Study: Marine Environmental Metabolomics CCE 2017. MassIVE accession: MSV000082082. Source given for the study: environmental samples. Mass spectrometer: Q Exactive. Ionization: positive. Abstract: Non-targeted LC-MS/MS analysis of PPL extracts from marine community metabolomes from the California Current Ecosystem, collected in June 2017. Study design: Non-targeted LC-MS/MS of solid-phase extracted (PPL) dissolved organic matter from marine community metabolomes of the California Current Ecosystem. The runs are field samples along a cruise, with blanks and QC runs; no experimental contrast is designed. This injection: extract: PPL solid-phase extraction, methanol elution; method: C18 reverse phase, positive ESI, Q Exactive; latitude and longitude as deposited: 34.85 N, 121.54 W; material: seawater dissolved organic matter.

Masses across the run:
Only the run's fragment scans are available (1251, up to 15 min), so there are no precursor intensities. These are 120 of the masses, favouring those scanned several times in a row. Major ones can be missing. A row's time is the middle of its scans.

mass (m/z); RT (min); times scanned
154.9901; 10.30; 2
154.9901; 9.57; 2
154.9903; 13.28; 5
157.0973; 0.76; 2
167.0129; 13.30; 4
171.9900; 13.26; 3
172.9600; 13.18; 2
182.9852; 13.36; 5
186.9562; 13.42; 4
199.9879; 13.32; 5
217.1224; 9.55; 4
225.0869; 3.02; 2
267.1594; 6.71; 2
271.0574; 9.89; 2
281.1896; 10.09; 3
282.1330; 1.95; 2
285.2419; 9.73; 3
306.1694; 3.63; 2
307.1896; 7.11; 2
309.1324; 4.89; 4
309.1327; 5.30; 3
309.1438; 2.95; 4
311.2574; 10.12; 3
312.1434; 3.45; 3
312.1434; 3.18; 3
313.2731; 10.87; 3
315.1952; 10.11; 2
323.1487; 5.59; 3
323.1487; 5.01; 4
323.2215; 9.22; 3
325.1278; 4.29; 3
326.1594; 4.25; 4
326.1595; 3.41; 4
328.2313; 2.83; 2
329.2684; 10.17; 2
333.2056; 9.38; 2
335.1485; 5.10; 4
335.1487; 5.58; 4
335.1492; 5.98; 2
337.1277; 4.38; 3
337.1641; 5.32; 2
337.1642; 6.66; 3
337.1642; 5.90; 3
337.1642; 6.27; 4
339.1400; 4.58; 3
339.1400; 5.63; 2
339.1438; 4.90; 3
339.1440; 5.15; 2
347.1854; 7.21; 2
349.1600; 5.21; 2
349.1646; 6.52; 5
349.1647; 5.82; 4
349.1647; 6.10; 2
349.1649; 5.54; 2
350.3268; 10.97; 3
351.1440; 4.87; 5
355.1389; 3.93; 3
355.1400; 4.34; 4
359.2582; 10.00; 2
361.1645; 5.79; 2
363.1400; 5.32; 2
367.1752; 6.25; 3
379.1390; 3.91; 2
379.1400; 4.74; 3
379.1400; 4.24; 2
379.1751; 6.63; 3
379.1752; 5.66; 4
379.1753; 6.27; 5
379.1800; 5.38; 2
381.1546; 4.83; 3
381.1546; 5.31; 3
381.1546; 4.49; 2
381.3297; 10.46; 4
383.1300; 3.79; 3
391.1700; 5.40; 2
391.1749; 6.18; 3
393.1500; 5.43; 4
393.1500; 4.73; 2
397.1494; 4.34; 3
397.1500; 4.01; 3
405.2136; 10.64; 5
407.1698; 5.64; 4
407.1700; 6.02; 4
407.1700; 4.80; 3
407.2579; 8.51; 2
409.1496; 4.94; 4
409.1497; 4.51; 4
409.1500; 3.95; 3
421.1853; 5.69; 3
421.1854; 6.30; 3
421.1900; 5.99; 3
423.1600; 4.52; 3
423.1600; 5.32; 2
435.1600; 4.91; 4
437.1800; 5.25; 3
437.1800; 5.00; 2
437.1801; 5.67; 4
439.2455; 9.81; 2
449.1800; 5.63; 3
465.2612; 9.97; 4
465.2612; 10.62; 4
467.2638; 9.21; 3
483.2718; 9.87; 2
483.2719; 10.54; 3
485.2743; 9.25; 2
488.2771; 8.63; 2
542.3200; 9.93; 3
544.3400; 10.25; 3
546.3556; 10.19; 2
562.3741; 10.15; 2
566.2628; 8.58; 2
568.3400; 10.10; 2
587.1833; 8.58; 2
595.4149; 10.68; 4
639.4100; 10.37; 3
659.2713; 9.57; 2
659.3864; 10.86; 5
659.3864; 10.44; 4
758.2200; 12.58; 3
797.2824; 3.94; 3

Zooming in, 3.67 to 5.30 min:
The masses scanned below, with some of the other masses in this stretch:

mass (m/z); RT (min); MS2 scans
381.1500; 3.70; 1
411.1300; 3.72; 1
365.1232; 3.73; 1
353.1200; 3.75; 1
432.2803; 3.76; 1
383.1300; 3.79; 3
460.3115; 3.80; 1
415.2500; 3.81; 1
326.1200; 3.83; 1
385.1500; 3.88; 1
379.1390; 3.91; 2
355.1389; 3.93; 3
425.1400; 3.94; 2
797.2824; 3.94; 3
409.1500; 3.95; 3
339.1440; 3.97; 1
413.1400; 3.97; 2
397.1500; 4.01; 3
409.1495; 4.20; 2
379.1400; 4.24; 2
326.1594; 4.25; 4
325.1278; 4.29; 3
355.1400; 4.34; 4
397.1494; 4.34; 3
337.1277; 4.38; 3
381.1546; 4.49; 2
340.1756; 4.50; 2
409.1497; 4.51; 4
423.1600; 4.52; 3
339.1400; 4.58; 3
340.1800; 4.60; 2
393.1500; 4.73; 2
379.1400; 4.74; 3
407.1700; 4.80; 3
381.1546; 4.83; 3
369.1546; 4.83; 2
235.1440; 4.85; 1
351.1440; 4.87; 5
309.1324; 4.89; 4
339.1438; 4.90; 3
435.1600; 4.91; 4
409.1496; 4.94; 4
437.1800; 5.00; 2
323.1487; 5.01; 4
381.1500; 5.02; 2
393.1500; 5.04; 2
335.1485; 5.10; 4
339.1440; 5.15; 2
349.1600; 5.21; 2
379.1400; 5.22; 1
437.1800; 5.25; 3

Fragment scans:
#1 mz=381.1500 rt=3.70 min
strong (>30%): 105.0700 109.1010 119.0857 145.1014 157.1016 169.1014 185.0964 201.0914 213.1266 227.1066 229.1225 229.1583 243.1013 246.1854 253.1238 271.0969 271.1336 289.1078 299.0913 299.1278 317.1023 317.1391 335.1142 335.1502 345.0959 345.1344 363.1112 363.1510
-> Probably not a sample metabolite as such: calcium adduct ion, CaC14H31NO6S+.

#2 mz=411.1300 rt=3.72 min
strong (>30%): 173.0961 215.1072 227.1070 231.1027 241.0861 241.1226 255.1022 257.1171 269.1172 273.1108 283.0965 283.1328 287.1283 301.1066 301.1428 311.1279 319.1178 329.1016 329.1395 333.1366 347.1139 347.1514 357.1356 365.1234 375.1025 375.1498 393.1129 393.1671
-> Losses from the precursor: CH2O2 + H2O to 347.1139. Assigned ions: 347.1139 C18H19O7+, 301.1066 C17H17O5+. C19H23O10+; most likely C19H22O10 as [M+H]+. No structure assigned.

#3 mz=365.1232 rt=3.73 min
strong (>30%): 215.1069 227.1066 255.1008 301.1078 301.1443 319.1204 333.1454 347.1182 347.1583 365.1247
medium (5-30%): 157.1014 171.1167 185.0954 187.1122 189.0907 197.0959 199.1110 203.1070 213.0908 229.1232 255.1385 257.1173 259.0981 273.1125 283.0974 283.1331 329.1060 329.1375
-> Losses from the precursor: CH2O2 + H2O to 301.1078, C6H8O6 to 189.0907. Fragment formulas: 301.1078 C17H17O5+, 273.1125 C16H17O4+, 255.1008 C16H15O3+, 227.1066 C15H15O2+, 215.1069 C14H15O2+, 213.0908 C14H13O2+. Best ion formula, uncertain: C18H21O8+.

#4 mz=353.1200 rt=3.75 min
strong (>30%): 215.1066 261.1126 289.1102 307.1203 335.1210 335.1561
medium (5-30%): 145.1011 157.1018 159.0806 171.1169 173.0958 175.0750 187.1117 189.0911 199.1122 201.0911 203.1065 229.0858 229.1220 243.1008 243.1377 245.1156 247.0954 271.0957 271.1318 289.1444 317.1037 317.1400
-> Probably not a sample metabolite as such: calcium adduct ion, CaC15H25N2O3S+.

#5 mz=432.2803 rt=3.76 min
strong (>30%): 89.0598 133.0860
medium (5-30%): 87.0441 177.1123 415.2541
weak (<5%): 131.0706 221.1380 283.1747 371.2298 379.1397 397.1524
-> Losses from the precursor: NH3 to 415.2541. Peaks explained: 415.2541 C18H39O10+, 177.1123 C8H17O4+, 89.0598 C4H9O2+, 87.0441 C4H7O2+. Likely Nonaethylene glycol, OCCOCCOCCOCCOCCOCCOCCOCCOCCO (C18H38O10, [M+NH4]+). Likely class: Organooxygen compounds.
Possible structures for C18H38O10 [M+NH4]+ (probability):
  Nonaethylene glycol, OCCOCCOCCOCCOCCOCCOCCOCCOCCO: 88%
  not listed: 12%

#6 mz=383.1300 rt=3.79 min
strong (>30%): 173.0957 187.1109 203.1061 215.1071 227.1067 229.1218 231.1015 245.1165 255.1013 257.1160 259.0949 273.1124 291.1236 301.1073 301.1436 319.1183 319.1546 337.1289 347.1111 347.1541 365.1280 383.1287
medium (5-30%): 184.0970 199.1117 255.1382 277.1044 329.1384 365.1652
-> Probably not a sample metabolite as such: calcium adduct ion, CaC18H28O4Cl+.

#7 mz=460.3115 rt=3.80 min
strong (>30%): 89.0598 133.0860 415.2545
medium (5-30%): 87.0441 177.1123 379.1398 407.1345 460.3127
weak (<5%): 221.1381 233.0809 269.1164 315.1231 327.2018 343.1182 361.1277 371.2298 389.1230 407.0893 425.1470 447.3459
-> Losses from the precursor: C2H7N to 415.2545. Fragment formulas: 415.2545 C18H39O10+, 177.1123 C8H17O4+, 89.0598 C4H9O2+, 87.0441 C4H7O2+. Tentatively PEG-10EO, CCOCCOCCOCCOCCOCCOCCOCCOCCOCCO (C20H42O10, [M+NH4]+). Likely class: Organooxygen compounds.
Possible structures for C20H42O10 [M+NH4]+ (probability):
  PEG-10EO, CCOCCOCCOCCOCCOCCOCCOCCOCCOCCO: 52%
  not listed: 48%

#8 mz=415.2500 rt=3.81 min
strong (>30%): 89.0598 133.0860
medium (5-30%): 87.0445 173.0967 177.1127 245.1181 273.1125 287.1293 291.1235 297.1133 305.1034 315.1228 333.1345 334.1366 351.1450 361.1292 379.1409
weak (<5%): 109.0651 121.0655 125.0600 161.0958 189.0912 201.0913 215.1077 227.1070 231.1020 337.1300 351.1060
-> Small ions: 89.0598 C4H9O2+, 87.0445 C4H7O2+.

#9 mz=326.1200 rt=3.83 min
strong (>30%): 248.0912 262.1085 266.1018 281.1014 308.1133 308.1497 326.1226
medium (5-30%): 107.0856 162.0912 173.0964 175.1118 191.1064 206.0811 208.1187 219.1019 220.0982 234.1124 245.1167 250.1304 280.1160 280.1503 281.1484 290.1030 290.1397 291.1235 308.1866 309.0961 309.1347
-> Losses from the precursor: CH2O2 to 280.1160. Small ions: 107.0856 C8H11+.

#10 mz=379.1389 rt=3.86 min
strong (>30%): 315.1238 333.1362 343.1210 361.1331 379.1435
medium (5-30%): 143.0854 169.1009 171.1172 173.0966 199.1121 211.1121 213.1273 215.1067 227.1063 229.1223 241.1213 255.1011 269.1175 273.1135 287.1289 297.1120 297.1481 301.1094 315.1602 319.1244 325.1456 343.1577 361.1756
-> Losses from the precursor: CH2O2 + H2O to 315.1238. Small ions: 171.1172 C13H15+, 169.1009 C13H13+, 143.0854 C11H11+.

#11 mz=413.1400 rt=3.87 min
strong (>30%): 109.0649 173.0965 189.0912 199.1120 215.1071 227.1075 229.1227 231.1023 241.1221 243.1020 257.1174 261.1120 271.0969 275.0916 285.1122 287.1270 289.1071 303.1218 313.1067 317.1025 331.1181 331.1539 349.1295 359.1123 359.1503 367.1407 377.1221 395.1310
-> Probably not a sample metabolite as such: calcium adduct ion, CaC14H31NO8S+. A better scan would help confirm this.

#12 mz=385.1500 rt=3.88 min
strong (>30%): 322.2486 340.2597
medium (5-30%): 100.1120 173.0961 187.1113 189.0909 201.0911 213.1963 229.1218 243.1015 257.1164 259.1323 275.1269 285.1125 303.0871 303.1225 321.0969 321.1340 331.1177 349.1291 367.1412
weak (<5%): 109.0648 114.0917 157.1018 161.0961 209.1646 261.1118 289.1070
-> Probably not a sample metabolite as such: calcium adduct ion, CaC12H29N2O9+.

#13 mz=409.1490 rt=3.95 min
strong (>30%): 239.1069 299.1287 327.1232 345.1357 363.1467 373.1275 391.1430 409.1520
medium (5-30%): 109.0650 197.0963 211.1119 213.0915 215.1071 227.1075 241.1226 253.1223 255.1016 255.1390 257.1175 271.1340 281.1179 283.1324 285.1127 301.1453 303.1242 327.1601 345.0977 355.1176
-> Losses from the precursor: 2 H2O to 373.1275, 3 H2O to 355.1176. Assigned product ions: 373.1275 C20H21O7+, 327.1232 C19H19O5+, 299.1287 C18H19O4+, 281.1179 C18H17O3+, 239.1069 C16H15O2+, 211.1119 C15H15O+. Composition C20H25O9+; not identified further.

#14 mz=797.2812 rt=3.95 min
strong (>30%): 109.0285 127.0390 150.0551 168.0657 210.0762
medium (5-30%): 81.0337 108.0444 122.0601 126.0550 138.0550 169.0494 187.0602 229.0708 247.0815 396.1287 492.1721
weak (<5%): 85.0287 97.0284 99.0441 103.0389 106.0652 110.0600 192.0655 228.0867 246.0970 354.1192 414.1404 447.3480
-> Assigned product ions: 210.0762 C10H12NO4+, 127.0390 C6H7O3+. Best ion formula, uncertain: C32H49N2O21+.

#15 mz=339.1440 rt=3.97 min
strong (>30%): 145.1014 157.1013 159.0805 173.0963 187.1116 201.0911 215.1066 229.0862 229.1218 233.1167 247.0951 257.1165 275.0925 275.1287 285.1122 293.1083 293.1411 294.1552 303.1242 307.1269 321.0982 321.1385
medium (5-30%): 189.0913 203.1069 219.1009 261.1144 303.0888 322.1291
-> Losses from the precursor: 2 H2O to 303.1242, 3 H2O to 285.1122, CH2O2 + H2O to 275.1287, C6H12O6 to 159.0805.

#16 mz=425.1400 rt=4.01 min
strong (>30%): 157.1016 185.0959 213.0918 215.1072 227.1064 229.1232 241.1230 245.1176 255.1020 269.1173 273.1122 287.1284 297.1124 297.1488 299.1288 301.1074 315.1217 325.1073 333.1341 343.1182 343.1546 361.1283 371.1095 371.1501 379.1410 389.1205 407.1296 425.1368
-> Probably not a sample metabolite as such: calcium adduct ion, CaC15H31NO8S+. A better scan would help confirm this.

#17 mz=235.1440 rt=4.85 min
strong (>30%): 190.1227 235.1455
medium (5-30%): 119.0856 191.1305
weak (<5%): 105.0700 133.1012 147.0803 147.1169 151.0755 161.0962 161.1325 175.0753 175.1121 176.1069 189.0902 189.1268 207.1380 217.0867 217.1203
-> Losses from the precursor: CH3NO to 190.1227. C13H19N2O2+; most likely C13H18N2O2 as [M+H]+. No structure assigned.

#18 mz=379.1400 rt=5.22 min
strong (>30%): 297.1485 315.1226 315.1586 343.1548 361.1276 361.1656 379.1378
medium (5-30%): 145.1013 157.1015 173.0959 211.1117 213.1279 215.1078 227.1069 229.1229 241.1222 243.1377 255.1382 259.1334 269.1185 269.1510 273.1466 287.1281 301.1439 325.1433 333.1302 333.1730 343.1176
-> Fragments: 361.1276 C19H21O7+, 315.1226 C18H19O5+, 287.1281 C17H19O4+, 213.1279 C15H17O+. Composition C19H23O8+; not identified further.

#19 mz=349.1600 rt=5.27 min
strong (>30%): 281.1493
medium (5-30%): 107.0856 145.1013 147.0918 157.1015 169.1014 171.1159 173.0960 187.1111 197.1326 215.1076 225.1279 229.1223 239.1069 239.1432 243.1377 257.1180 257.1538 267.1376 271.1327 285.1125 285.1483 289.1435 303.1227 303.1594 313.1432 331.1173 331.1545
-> Small ions: 169.1014 C13H13+, 147.0918 C9H11N2+, 107.0856 C8H11+.

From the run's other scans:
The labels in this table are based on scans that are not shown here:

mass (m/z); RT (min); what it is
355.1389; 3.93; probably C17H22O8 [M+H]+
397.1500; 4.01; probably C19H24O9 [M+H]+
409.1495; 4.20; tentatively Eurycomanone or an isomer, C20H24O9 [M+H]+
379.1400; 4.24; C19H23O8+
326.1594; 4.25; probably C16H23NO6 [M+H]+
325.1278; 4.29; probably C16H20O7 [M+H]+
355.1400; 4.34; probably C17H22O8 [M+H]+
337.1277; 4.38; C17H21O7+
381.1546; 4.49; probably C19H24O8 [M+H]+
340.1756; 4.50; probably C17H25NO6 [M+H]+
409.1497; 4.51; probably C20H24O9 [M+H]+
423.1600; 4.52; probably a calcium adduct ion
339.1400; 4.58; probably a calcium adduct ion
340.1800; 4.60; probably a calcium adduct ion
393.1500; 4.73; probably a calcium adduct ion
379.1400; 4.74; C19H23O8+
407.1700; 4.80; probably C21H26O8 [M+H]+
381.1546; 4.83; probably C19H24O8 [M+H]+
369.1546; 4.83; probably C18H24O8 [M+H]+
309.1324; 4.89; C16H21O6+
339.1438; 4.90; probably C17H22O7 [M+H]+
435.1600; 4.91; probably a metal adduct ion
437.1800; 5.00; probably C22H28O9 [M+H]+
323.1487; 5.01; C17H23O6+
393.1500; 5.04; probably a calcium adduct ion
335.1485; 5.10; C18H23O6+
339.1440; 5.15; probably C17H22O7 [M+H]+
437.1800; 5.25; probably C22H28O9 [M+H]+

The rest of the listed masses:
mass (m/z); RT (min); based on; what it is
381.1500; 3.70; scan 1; probably a calcium adduct ion
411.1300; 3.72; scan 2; probably C19H22O10 [M+H]+
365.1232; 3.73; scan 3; tentatively C18H21O8+
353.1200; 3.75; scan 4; probably a calcium adduct ion
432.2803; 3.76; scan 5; likely Nonaethylene glycol, C18H38O10 [M+NH4]+, usually a lab contaminant
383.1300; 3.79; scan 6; probably a calcium adduct ion
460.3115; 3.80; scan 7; tentatively PEG-10EO, C20H42O10 [M+NH4]+, usually a lab contaminant
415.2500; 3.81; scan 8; unknown
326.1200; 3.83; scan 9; unknown
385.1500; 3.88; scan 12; probably a calcium adduct ion
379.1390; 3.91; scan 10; unknown
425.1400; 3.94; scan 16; probably a calcium adduct ion
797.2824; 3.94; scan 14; tentatively C32H49N2O21+
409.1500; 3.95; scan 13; C20H25O9+
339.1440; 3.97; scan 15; unknown
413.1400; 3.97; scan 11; probably a calcium adduct ion
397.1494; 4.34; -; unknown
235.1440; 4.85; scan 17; probably C13H18N2O2 [M+H]+
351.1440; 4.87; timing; probably [M+H-H2O]+ of the molecule that gives 369.1546 (C18H24O8)
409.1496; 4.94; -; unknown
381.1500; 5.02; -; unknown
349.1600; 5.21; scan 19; unknown
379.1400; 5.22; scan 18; C19H23O8+

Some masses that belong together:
- At 4.83 min, 2 masses probably come from one molecule, C18H24O8: 369.1546 [M+H]+ and 351.1440 [M+H-H2O]+.